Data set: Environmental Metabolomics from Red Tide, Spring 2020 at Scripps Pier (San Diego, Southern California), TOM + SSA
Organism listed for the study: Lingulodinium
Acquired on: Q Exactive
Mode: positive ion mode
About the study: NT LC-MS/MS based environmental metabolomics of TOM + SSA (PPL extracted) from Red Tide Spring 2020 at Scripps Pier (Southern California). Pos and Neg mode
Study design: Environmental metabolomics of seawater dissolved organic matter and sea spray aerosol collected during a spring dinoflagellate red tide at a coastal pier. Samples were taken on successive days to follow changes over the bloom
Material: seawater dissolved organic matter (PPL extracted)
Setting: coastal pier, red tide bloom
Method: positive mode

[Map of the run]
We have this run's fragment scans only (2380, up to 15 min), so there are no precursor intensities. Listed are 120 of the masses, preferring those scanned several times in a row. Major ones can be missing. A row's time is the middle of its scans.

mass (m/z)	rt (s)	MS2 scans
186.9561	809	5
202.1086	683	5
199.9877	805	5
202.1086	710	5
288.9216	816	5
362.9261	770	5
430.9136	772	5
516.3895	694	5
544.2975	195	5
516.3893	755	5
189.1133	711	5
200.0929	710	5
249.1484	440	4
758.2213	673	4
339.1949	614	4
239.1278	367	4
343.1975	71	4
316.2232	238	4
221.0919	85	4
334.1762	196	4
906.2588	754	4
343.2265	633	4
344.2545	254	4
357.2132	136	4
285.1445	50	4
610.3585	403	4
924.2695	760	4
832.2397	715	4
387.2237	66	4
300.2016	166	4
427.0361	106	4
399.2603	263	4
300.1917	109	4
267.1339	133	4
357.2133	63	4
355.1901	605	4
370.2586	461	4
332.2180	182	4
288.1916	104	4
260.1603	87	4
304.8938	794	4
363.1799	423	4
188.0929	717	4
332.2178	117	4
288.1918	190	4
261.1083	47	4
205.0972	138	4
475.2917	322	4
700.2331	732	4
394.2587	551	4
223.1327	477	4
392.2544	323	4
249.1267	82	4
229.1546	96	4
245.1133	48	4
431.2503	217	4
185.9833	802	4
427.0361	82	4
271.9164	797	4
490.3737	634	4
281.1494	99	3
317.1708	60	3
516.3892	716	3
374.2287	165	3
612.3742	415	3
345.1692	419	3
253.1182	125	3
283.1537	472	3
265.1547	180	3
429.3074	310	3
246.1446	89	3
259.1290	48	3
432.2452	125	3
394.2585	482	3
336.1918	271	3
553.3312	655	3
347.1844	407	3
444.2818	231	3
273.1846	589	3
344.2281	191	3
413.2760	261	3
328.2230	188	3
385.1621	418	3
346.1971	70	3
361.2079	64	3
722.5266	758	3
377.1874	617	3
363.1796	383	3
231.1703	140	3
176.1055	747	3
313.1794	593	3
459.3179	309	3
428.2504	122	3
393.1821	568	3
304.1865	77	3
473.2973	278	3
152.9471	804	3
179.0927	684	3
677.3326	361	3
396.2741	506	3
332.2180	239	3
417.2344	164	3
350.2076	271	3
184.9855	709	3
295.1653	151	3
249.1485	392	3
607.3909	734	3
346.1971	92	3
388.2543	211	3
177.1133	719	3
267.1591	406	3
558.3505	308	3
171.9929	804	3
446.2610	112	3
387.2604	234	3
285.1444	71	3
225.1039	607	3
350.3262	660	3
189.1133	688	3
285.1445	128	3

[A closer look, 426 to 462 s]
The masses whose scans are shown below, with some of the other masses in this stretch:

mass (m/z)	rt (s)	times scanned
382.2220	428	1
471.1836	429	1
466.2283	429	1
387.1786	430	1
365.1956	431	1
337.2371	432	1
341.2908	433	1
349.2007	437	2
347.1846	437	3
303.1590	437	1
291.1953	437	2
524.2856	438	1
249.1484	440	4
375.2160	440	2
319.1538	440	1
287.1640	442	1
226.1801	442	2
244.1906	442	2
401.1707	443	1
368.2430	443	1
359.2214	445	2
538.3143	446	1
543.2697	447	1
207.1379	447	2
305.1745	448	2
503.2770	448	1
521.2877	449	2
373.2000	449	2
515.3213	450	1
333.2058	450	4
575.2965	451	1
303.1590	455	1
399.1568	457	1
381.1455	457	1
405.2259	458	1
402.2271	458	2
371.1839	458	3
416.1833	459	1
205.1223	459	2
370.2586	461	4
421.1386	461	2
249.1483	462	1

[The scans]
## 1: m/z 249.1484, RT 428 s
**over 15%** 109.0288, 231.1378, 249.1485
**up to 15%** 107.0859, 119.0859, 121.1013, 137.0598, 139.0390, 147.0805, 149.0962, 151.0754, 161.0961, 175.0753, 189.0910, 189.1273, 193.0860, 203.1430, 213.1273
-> The ion is C15H21O3+.
Annotated peaks: 107.0859 = C8H11+ | 109.0288 = C6H5O2+ | 119.0859 = C9H11+ | 121.1013 = C9H13+ | 137.0598 = C8H9O2+ | 139.0390 = C7H7O3+ | 147.0805 = C10H11O+ | 149.0962 = C10H13O+ | 151.0754 = C9H11O2+ loss of C6H10O | 161.0961 = C11H13O+ loss of C4H8O2 | 175.0753 = C11H11O2+ loss of C4H10O | 189.0910 = C12H13O2+ loss of C3H8O | 189.1273 = C13H17O+ loss of C2H4O2 | 193.0860 = C11H13O3+ loss of C4H8 | 203.1430 = C14H19O+ loss of CH2O2 | 213.1273 = C15H17O+ loss of 2 H2O | 231.1378 = C15H19O2+ loss of H2O | 249.1485 = C15H21O3+ precursor

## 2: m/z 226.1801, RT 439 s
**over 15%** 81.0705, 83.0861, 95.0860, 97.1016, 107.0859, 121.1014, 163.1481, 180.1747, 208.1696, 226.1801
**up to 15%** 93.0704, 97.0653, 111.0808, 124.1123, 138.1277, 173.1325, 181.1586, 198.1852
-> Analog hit: Brassylic acid | O=C(O)CCCCCCCCCCCC(=O)O | [M+H-H2O]+ | delta -0.9840 | +HN -O. Ion formula C13H24NO2+. Most simply O replaced by NH (such as acid to amide), position undetermined. The formula is firmer than the structure.
Annotated peaks: 81.0705 = C6H9+ | 83.0861 = C6H11+ | 93.0704 = C7H9+ | 95.0860 = C7H11+ | 97.0653 = C6H9O+ | 97.1016 = C7H13+ | 107.0859 = C8H11+ | 111.0808 = C7H11O+ | 121.1014 = C9H13+ | 124.1123 = C8H14N+ | 138.1277 = C9H16N+ loss of C4H8O2 | 163.1481 = C12H19+ loss of CH5NO2 | 173.1325 = C13H17+ loss of 2 H2O + NH3 | 180.1747 = C12H22N+ loss of CH2O2 | 181.1586 = C12H21O+ loss of CH3NO | 208.1696 = C13H22NO+ loss of H2O | 226.1801 = C13H24NO2+ precursor

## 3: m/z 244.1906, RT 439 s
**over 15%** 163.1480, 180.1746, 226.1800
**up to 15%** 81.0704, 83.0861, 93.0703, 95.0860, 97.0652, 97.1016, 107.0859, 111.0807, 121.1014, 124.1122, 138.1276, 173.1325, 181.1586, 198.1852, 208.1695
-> Likely formula C13H25NO3 ([M+H]+, ion C13H26NO3+). Likely class: Fatty Acyls.
Chance of each structure for C13H25NO3 [M+H]+: 13-amino-13-oxotridecanoic acid, NC(=O)CCCCCCCCCCCC(=O)O (in silico) (0.21) | not listed (0.79)
Annotated peaks: 81.0704 = C6H9+ | 83.0861 = C6H11+ | 95.0860 = C7H11+ | 97.1016 = C7H13+ | 107.0859 = C8H11+ | 121.1014 = C9H13+ | 163.1480 = C12H19+ | 173.1325 = C13H17+ | 180.1746 = C12H22N+ loss of CH2O2 + H2O | 181.1586 = C12H21O+ loss of CH5NO2 | 198.1852 = C12H24NO+ loss of CH2O2 | 208.1695 = C13H22NO+ loss of 2 H2O | 226.1800 = C13H24NO2+ loss of H2O

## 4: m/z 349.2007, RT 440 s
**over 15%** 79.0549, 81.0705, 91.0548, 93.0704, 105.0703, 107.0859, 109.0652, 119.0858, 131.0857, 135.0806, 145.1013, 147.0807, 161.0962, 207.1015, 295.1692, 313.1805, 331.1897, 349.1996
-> Level 4: C20H28O5 | [M+H]+.
Annotated peaks: 79.0549 = C6H7+ | 81.0705 = C6H9+ | 91.0548 = C7H7+ | 93.0704 = C7H9+ | 105.0703 = C8H9+ | 107.0859 = C8H11+ | 109.0652 = C7H9O+ | 119.0858 = C9H11+ | 131.0857 = C10H11+ | 135.0806 = C9H11O+ | 145.1013 = C11H13+ | 147.0807 = C10H11O+ | 161.0962 = C11H13O+ | 207.1015 = C12H15O3+ | 295.1692 = C20H23O2+ loss of 3 H2O | 313.1805 = C20H25O3+ loss of 2 H2O | 331.1897 = C20H27O4+ loss of H2O | 349.1996 = C20H29O5+ precursor

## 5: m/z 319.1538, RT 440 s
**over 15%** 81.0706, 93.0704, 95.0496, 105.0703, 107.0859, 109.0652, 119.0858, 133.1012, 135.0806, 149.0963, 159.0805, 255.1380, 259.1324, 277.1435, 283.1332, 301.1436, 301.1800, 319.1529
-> The ion is C18H23O5+.
Annotated peaks: 81.0706 = C6H9+ | 93.0704 = C7H9+ | 95.0496 = C6H7O+ | 105.0703 = C8H9+ | 107.0859 = C8H11+ | 109.0652 = C7H9O+ | 119.0858 = C9H11+ | 133.1012 = C10H13+ | 135.0806 = C9H11O+ | 149.0963 = C10H13O+ | 159.0805 = C11H11O+ | 255.1380 = C17H19O2+ loss of CH2O2 + H2O | 259.1324 = C16H19O3+ loss of C2H4O2 | 277.1435 = C16H21O4+ loss of C2H2O | 283.1332 = C18H19O3+ loss of 2 H2O | 301.1436 = C18H21O4+ loss of H2O | 319.1529 = C18H23O5+ precursor

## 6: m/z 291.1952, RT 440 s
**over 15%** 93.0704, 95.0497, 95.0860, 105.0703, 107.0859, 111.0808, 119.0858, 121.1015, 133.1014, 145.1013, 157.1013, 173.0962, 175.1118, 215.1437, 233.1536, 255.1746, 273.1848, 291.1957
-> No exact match. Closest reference: Dihydroartemisinin, CC1CCC2C(C)C(O)OC3OC4(C)CCC1C32OO4 ([M+H-2H2O]+ 249.1485), shifted by +42.0470 (+C3H6). That gives C18H27O3+. The link is tentative.
Annotated peaks: 93.0704 = C7H9+ | 95.0497 = C6H7O+ | 95.0860 = C7H11+ | 105.0703 = C8H9+ | 107.0859 = C8H11+ | 119.0858 = C9H11+ | 121.1015 = C9H13+ | 133.1014 = C10H13+ | 145.1013 = C11H13+ | 157.1013 = C12H13+ | 173.0962 = C12H13O+ | 175.1118 = C12H15O+ | 215.1437 = C15H19O+ loss of C3H8O2 | 233.1536 = C15H21O2+ loss of C3H6O | 255.1746 = C18H23O+ loss of 2 H2O | 273.1848 = C18H25O2+ loss of H2O | 291.1957 = C18H27O3+ precursor

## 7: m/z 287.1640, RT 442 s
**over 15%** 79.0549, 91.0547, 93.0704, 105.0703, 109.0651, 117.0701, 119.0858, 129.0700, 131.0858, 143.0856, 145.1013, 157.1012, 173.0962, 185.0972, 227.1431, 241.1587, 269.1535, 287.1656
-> The ion is C18H23O3+.
Annotated peaks: 79.0549 = C6H7+ | 91.0547 = C7H7+ | 93.0704 = C7H9+ | 105.0703 = C8H9+ | 109.0651 = C7H9O+ | 117.0701 = C9H9+ | 119.0858 = C9H11+ | 129.0700 = C10H9+ | 131.0858 = C10H11+ | 143.0856 = C11H11+ | 145.1013 = C11H13+ | 157.1012 = C12H13+ | 173.0962 = C12H13O+ | 185.0972 = C13H13O+ | 227.1431 = C16H19O+ loss of C2H4O2 | 241.1587 = C17H21O+ loss of CH2O2 | 269.1535 = C18H21O2+ loss of H2O | 287.1656 = C18H23O3+ precursor

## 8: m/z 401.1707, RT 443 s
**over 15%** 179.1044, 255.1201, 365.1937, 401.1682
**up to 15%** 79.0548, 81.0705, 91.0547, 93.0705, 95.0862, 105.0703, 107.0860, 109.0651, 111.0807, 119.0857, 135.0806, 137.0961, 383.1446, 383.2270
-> Mass differences fit HCl to 365.1937. By mass alone: 137.0961 C9H13O+, 135.0806 C9H11O+, 119.0857 C9H11+, 111.0807 C7H11O+, 109.0651 C7H9O+, 107.0860 C8H11+, 105.0703 C8H9+, 95.0862 C7H11+, 93.0705 C7H9+, 91.0547 C7H7+, 81.0705 C6H9+, 79.0548 C6H7+.

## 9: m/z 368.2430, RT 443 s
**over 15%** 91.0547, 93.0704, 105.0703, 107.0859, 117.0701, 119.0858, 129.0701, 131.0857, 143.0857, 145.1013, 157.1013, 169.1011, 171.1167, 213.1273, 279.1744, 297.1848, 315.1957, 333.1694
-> Likely formula C20H30O5 ([M+NH4]+, ion C20H34NO5+).
Chance of each structure for C20H30O5 [M+NH4]+: TXA3, CCC=CCC(O)C=CC1OC2CC(O2)C1CC=CCCCC(=O)O (0.15) | not listed (0.85)
Annotated peaks: 91.0547 = C7H7+ | 93.0704 = C7H9+ | 105.0703 = C8H9+ | 107.0859 = C8H11+ | 117.0701 = C9H9+ | 119.0858 = C9H11+ | 129.0701 = C10H9+ | 131.0857 = C10H11+ | 143.0857 = C11H11+ | 145.1013 = C11H13+ | 157.1013 = C12H13+ | 169.1011 = C13H13+ | 171.1167 = C13H15+ | 279.1744 = C20H23O+ | 297.1848 = C20H25O2+ | 315.1957 = C20H27O3+ loss of 2 H2O + NH3

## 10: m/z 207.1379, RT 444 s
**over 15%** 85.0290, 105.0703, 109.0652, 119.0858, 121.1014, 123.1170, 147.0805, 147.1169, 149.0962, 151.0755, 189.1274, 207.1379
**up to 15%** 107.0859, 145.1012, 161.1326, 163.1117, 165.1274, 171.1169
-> The ion is C13H19O2+.
Annotated peaks: 85.0290 = C4H5O2+ | 105.0703 = C8H9+ | 107.0859 = C8H11+ | 109.0652 = C7H9O+ loss of C6H10O | 119.0858 = C9H11+ loss of C4H8O2 | 121.1014 = C9H13+ loss of C4H6O2 | 123.1170 = C9H15+ loss of C4H4O2 | 145.1012 = C11H13+ loss of C2H6O2 | 147.0805 = C10H11O+ loss of C3H8O | 147.1169 = C11H15+ loss of C2H4O2 | 149.0962 = C10H13O+ loss of C3H6O | 151.0755 = C9H11O2+ loss of C4H8 | 161.1326 = C12H17+ loss of CH2O2 | 163.1117 = C11H15O+ loss of C2H4O | 165.1274 = C11H17O+ loss of C2H2O | 171.1169 = C13H15+ loss of 2 H2O | 189.1274 = C13H17O+ loss of H2O | 207.1379 = C13H19O2+ precursor

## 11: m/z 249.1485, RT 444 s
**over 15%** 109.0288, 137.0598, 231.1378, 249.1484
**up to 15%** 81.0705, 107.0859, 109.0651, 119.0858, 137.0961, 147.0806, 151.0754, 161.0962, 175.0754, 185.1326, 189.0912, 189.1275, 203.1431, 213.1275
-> Likely formula C15H20O3 ([M+H]+, ion C15H21O3+).
Annotated peaks: 81.0705 = C6H9+ | 107.0859 = C8H11+ | 109.0288 = C6H5O2+ | 109.0651 = C7H9O+ | 119.0858 = C9H11+ | 137.0598 = C8H9O2+ | 137.0961 = C9H13O+ | 147.0806 = C10H11O+ | 151.0754 = C9H11O2+ loss of C6H10O | 161.0962 = C11H13O+ loss of C4H8O2 | 175.0754 = C11H11O2+ loss of C4H10O | 185.1326 = C14H17+ loss of CH2O2 + H2O | 189.0912 = C12H13O2+ loss of C3H8O | 189.1275 = C13H17O+ loss of C2H4O2 | 203.1431 = C14H19O+ loss of CH2O2 | 213.1275 = C15H17O+ loss of 2 H2O | 231.1378 = C15H19O2+ loss of H2O | 249.1484 = C15H21O3+ precursor

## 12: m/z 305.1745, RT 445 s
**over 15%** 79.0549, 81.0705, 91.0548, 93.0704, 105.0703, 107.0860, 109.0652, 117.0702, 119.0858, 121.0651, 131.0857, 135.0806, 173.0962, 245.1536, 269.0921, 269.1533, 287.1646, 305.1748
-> The ion is C18H25O4+.
Annotated peaks: 79.0549 = C6H7+ | 81.0705 = C6H9+ | 91.0548 = C7H7+ | 93.0704 = C7H9+ | 105.0703 = C8H9+ | 107.0860 = C8H11+ | 109.0652 = C7H9O+ | 117.0702 = C9H9+ | 119.0858 = C9H11+ | 121.0651 = C8H9O+ | 131.0857 = C10H11+ | 135.0806 = C9H11O+ | 173.0962 = C12H13O+ | 245.1536 = C16H21O2+ loss of C2H4O2 | 269.1533 = C18H21O2+ loss of 2 H2O | 287.1646 = C18H23O3+ loss of H2O | 305.1748 = C18H25O4+ precursor

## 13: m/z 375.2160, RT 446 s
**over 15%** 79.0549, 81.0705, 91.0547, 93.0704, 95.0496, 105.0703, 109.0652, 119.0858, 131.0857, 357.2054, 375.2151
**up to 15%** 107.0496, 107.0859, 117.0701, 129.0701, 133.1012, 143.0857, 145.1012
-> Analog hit: Bufarenogin | CC12CCC(O)CC1CCC1C2C(=O)C(O)C2(C)C(c3ccc(=O)oc3)CCC12O | [M+H]+ | delta -42.0106 | -C2H2O. So [M+H]+ of C22H30O5. Treat the relationship as a lead only.
Annotated peaks: 79.0549 = C6H7+ | 81.0705 = C6H9+ | 91.0547 = C7H7+ | 93.0704 = C7H9+ | 95.0496 = C6H7O+ | 105.0703 = C8H9+ | 107.0496 = C7H7O+ | 107.0859 = C8H11+ | 109.0652 = C7H9O+ | 117.0701 = C9H9+ | 119.0858 = C9H11+ | 129.0701 = C10H9+ | 131.0857 = C10H11+ | 133.1012 = C10H13+ | 143.0857 = C11H11+ | 145.1012 = C11H13+ | 357.2054 = C22H29O4+ loss of H2O | 375.2151 = C22H31O5+ precursor

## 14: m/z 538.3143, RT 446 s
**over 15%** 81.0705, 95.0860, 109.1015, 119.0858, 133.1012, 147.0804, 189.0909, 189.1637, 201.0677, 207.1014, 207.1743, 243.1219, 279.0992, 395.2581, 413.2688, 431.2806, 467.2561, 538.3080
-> By mass alone: 133.1012 C10H13+, 119.0858 C9H11+, 109.1015 C8H13+, 95.0860 C7H11+, 81.0705 C6H9+. Formula candidates: C25H49NO9P+, score 0.47.

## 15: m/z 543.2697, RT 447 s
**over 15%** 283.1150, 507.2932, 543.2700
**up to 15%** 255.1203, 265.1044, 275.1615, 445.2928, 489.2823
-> Ion formula probably C26H45ClNaO8+.
Annotated peaks: 255.1203 = C11H20NaO5+ | 283.1150 = C12H20NaO6+ | 507.2932 = C26H44NaO8+ loss of HCl | 543.2700 = C26H45ClNaO8+ precursor

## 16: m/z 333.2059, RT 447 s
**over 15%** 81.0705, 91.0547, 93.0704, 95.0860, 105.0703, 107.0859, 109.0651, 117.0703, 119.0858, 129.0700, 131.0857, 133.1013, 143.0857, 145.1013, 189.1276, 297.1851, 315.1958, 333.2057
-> The ion is C20H29O4+.
Annotated peaks: 81.0705 = C6H9+ | 91.0547 = C7H7+ | 93.0704 = C7H9+ | 95.0860 = C7H11+ | 105.0703 = C8H9+ | 107.0859 = C8H11+ | 109.0651 = C7H9O+ | 117.0703 = C9H9+ | 119.0858 = C9H11+ | 129.0700 = C10H9+ | 131.0857 = C10H11+ | 133.1013 = C10H13+ | 143.0857 = C11H11+ | 145.1013 = C11H13+ | 189.1276 = C13H17O+ | 297.1851 = C20H25O2+ loss of 2 H2O | 315.1958 = C20H27O3+ loss of H2O | 333.2057 = C20H29O4+ precursor

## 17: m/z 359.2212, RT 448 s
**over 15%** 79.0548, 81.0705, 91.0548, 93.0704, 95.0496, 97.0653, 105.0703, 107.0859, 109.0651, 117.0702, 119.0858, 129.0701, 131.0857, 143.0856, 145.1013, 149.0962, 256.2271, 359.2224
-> Likely formula C22H30O4 ([M+H]+, ion C22H31O4+).
Chance of each structure for C22H30O4 [M+H]+: Canrenoic acid, CC12CCC(=O)C=C1C=CC1C2CCC2(C)C1CCC2(O)CCC(=O)O (0.24) | 13-epi-13-J4-NeuroP, CCC1C(=O)C=CC1C=CC(O)CC=CCC=CCC=CCCC(=O)O (0.04) | not listed (0.72)
Annotated peaks: 79.0548 = C6H7+ | 81.0705 = C6H9+ | 91.0548 = C7H7+ | 93.0704 = C7H9+ | 95.0496 = C6H7O+ | 97.0653 = C6H9O+ | 105.0703 = C8H9+ | 107.0859 = C8H11+ | 109.0651 = C7H9O+ | 117.0702 = C9H9+ | 119.0858 = C9H11+ | 129.0701 = C10H9+ | 131.0857 = C10H11+ | 143.0856 = C11H11+ | 145.1013 = C11H13+ | 149.0962 = C10H13O+ | 359.2224 = C22H31O4+ precursor

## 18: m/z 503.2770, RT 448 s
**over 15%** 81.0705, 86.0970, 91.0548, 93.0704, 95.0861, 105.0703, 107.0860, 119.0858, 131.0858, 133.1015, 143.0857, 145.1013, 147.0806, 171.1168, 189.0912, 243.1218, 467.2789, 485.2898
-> By mass alone: 171.1168 C13H15+, 145.1013 C11H13+, 143.0857 C11H11+, 133.1015 C10H13+, 131.0858 C10H11+, 119.0858 C9H11+, 107.0860 C8H11+, 105.0703 C8H9+, 95.0861 C7H11+, 93.0704 C7H9+, 91.0548 C7H7+, 86.0970 C5H12N+, 81.0705 C6H9+. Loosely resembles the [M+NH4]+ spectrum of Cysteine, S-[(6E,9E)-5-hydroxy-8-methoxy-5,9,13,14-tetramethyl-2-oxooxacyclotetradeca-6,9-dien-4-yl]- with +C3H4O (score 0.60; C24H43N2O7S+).

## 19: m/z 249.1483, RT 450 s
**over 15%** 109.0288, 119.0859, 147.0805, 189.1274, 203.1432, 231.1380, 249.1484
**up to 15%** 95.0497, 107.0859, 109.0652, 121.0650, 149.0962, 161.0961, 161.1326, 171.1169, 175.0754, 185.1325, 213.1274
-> Likely formula C15H20O3 ([M+H]+, ion C15H21O3+).
Annotated peaks: 95.0497 = C6H7O+ | 107.0859 = C8H11+ | 109.0288 = C6H5O2+ | 109.0652 = C7H9O+ | 119.0859 = C9H11+ | 121.0650 = C8H9O+ | 147.0805 = C10H11O+ | 149.0962 = C10H13O+ | 161.0961 = C11H13O+ loss of C4H8O2 | 161.1326 = C12H17+ loss of C3H4O3 | 171.1169 = C13H15+ loss of C2H6O3 | 175.0754 = C11H11O2+ loss of C4H10O | 185.1325 = C14H17+ loss of CH2O2 + H2O | 189.1274 = C13H17O+ loss of C2H4O2 | 203.1432 = C14H19O+ loss of CH2O2 | 213.1274 = C15H17O+ loss of 2 H2O | 231.1380 = C15H19O2+ loss of H2O | 249.1484 = C15H21O3+ precursor

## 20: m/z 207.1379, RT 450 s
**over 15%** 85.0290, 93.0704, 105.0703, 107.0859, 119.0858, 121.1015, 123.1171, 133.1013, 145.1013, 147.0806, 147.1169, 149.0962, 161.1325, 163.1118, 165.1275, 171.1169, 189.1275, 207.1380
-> Likely formula C13H18O2 ([M+H]+, ion C13H19O2+).
Annotated peaks: 85.0290 = C4H5O2+ | 93.0704 = C7H9+ | 105.0703 = C8H9+ | 107.0859 = C8H11+ | 119.0858 = C9H11+ loss of C4H8O2 | 121.1015 = C9H13+ loss of C4H6O2 | 123.1171 = C9H15+ loss of C4H4O2 | 133.1013 = C10H13+ loss of C3H6O2 | 145.1013 = C11H13+ loss of C2H6O2 | 147.0806 = C10H11O+ loss of C3H8O | 147.1169 = C11H15+ loss of C2H4O2 | 149.0962 = C10H13O+ loss of C3H6O | 161.1325 = C12H17+ loss of CH2O2 | 163.1118 = C11H15O+ loss of C2H4O | 165.1275 = C11H17O+ loss of C2H2O | 171.1169 = C13H15+ loss of 2 H2O | 189.1275 = C13H17O+ loss of H2O | 207.1380 = C13H19O2+ precursor

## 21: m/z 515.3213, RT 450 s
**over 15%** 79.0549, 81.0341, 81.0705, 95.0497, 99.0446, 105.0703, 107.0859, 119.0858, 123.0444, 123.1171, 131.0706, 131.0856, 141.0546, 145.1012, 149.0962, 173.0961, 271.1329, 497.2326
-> By mass alone: 149.0962 C10H13O+, 145.1012 C11H13+, 141.0546 C7H9O3+, 131.0856 C10H11+, 131.0706 C6H11O3+, 123.1171 C9H15+, 123.0444 C7H7O2+, 119.0858 C9H11+, 107.0859 C8H11+, 105.0703 C8H9+, 99.0446 C5H7O2+, 95.0497 C6H7O+, 81.0705 C6H9+, 81.0341 C5H5O+, 79.0549 C6H7+.

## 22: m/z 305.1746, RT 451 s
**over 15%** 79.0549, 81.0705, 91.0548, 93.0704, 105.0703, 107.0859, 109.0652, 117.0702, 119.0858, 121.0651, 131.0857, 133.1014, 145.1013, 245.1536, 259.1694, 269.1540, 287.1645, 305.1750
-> The ion is C18H25O4+.
Annotated peaks: 79.0549 = C6H7+ | 81.0705 = C6H9+ | 91.0548 = C7H7+ | 93.0704 = C7H9+ | 105.0703 = C8H9+ | 107.0859 = C8H11+ | 109.0652 = C7H9O+ | 117.0702 = C9H9+ | 119.0858 = C9H11+ | 121.0651 = C8H9O+ | 131.0857 = C10H11+ | 133.1014 = C10H13+ | 145.1013 = C11H13+ | 245.1536 = C16H21O2+ loss of C2H4O2 | 259.1694 = C17H23O2+ loss of CH2O2 | 269.1540 = C18H21O2+ loss of 2 H2O | 287.1645 = C18H23O3+ loss of H2O | 305.1750 = C18H25O4+ precursor

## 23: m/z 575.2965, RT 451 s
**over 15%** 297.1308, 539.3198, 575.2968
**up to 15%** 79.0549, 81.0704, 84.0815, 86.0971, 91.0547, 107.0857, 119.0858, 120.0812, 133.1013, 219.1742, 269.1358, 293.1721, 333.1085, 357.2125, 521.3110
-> Mass differences fit HCl to 539.3198. By mass alone: 86.0971 C5H12N+.

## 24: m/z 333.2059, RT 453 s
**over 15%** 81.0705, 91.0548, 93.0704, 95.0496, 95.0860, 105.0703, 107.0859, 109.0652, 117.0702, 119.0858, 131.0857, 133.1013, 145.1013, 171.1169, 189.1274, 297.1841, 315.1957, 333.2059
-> Likely formula C20H28O4 ([M+H]+, ion C20H29O4+).
Annotated peaks: 81.0705 = C6H9+ | 91.0548 = C7H7+ | 93.0704 = C7H9+ | 95.0496 = C6H7O+ | 95.0860 = C7H11+ | 105.0703 = C8H9+ | 107.0859 = C8H11+ | 109.0652 = C7H9O+ | 117.0702 = C9H9+ | 119.0858 = C9H11+ | 131.0857 = C10H11+ | 133.1013 = C10H13+ | 145.1013 = C11H13+ | 171.1169 = C13H15+ | 189.1274 = C13H17O+ | 315.1957 = C20H27O3+ loss of H2O | 333.2059 = C20H29O4+ precursor

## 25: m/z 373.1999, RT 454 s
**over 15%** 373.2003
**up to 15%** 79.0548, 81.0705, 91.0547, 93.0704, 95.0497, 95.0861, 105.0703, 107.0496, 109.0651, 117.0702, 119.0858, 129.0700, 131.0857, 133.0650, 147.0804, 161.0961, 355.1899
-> Level 3: related to the [M+H]+ ion of Bufarenogin, CC12CCC(O)CC1CCC1C2C(=O)C(O)C2(C)C(c3ccc(=O)oc3)CCC12O, with -C2H4O (-44.0262 Da). Ion C22H29O5+, neutral C22H28O5. The scaffold is a hypothesis.
Annotated peaks: 79.0548 = C6H7+ | 81.0705 = C6H9+ | 91.0547 = C7H7+ | 93.0704 = C7H9+ | 95.0497 = C6H7O+ | 95.0861 = C7H11+ | 105.0703 = C8H9+ | 107.0496 = C7H7O+ | 109.0651 = C7H9O+ | 117.0702 = C9H9+ | 119.0858 = C9H11+ | 129.0700 = C10H9+ | 131.0857 = C10H11+ | 133.0650 = C9H9O+ | 147.0804 = C10H11O+ | 161.0961 = C11H13O+ | 355.1899 = C22H27O4+ loss of H2O | 373.2003 = C22H29O5+ precursor

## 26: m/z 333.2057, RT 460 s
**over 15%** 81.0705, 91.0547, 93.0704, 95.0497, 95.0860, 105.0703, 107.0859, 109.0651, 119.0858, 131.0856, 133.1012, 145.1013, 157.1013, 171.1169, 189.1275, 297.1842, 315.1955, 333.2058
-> The ion is C20H29O4+.
Annotated peaks: 81.0705 = C6H9+ | 91.0547 = C7H7+ | 93.0704 = C7H9+ | 95.0497 = C6H7O+ | 95.0860 = C7H11+ | 105.0703 = C8H9+ | 107.0859 = C8H11+ | 109.0651 = C7H9O+ | 119.0858 = C9H11+ | 131.0856 = C10H11+ | 133.1012 = C10H13+ | 145.1013 = C11H13+ | 157.1013 = C12H13+ | 171.1169 = C13H15+ | 189.1275 = C13H17O+ | 297.1842 = C20H25O2+ loss of 2 H2O | 315.1955 = C20H27O3+ loss of H2O | 333.2058 = C20H29O4+ precursor

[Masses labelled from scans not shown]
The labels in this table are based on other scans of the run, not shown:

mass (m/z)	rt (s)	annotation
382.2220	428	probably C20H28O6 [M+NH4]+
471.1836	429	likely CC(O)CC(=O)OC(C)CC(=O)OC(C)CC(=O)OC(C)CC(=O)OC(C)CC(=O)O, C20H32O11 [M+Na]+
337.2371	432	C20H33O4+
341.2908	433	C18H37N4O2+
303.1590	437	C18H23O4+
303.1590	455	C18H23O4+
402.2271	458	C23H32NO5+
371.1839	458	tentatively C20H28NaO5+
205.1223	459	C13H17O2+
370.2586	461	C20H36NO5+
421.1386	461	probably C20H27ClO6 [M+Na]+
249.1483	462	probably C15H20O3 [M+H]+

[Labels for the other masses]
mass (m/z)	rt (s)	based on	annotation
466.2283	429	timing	probably [M+NH4]+ of the molecule that gives 471.1836 (C20H32O11)
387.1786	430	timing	probably [M+Na]+ of the molecule that gives 382.2220 (C20H28O6)
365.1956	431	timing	probably [M+H]+ of the molecule that gives 382.2220 (C20H28O6)
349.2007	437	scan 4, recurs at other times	probably C20H28O5 [M+H]+ (perhaps background, or a peak's tail)
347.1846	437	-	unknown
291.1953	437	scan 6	C18H27O3+
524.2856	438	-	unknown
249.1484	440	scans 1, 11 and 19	probably C15H20O3 [M+H]+
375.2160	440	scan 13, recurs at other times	probably C22H30O5 [M+H]+ (perhaps background, or a peak's tail)
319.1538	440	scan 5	C18H23O5+
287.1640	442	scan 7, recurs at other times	C18H23O3+ (perhaps background, or a peak's tail)
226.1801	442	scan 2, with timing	probably [M+H-H2O]+ of the molecule that gives 244.1906 (C13H25NO3)
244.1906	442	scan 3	probably C13H25NO3 [M+H]+
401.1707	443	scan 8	unknown
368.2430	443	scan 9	probably C20H30O5 [M+NH4]+
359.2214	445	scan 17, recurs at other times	probably C22H30O4 [M+H]+ (perhaps background, or a peak's tail)
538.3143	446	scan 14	unknown
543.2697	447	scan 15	tentatively C26H45ClNaO8+
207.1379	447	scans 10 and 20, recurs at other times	probably C13H18O2 [M+H]+ (perhaps background, or a peak's tail)
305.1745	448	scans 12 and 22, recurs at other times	C18H25O4+ (perhaps background, or a peak's tail)
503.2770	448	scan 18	unknown
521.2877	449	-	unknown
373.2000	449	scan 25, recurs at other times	probably C22H28O5 [M+H]+ (perhaps background, or a peak's tail)
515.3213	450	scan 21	unknown
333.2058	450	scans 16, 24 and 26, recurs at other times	probably C20H28O4 [M+H]+ (perhaps background, or a peak's tail)
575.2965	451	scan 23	unknown
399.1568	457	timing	probably [M+H]+ of the molecule that gives 421.1386 (C20H27ClO6)
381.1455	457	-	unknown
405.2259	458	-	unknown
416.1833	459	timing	probably [M+NH4]+ of the molecule that gives 421.1386 (C20H27ClO6)

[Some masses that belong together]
- At 428 s, 3 masses probably come from one molecule, C20H28O6: 382.2220 [M+NH4]+, 365.1956 [M+H]+ and 387.1786 [M+Na]+.
- At 429 s, 2 masses probably come from one molecule, likely CC(O)CC(=O)OC(C)CC(=O)OC(C)CC(=O)OC(C)CC(=O)OC(C)CC(=O)O (C20H32O11): 471.1836 [M+Na]+ and 466.2283 [M+NH4]+.
- At 442 s, 2 masses probably come from one molecule, C13H25NO3: 244.1906 [M+H]+ and 226.1801 [M+H-H2O]+.
- At 461 s, 3 masses probably come from one molecule, C20H27ClO6: 421.1386 [M+Na]+, 399.1568 [M+H]+ and 416.1833 [M+NH4]+.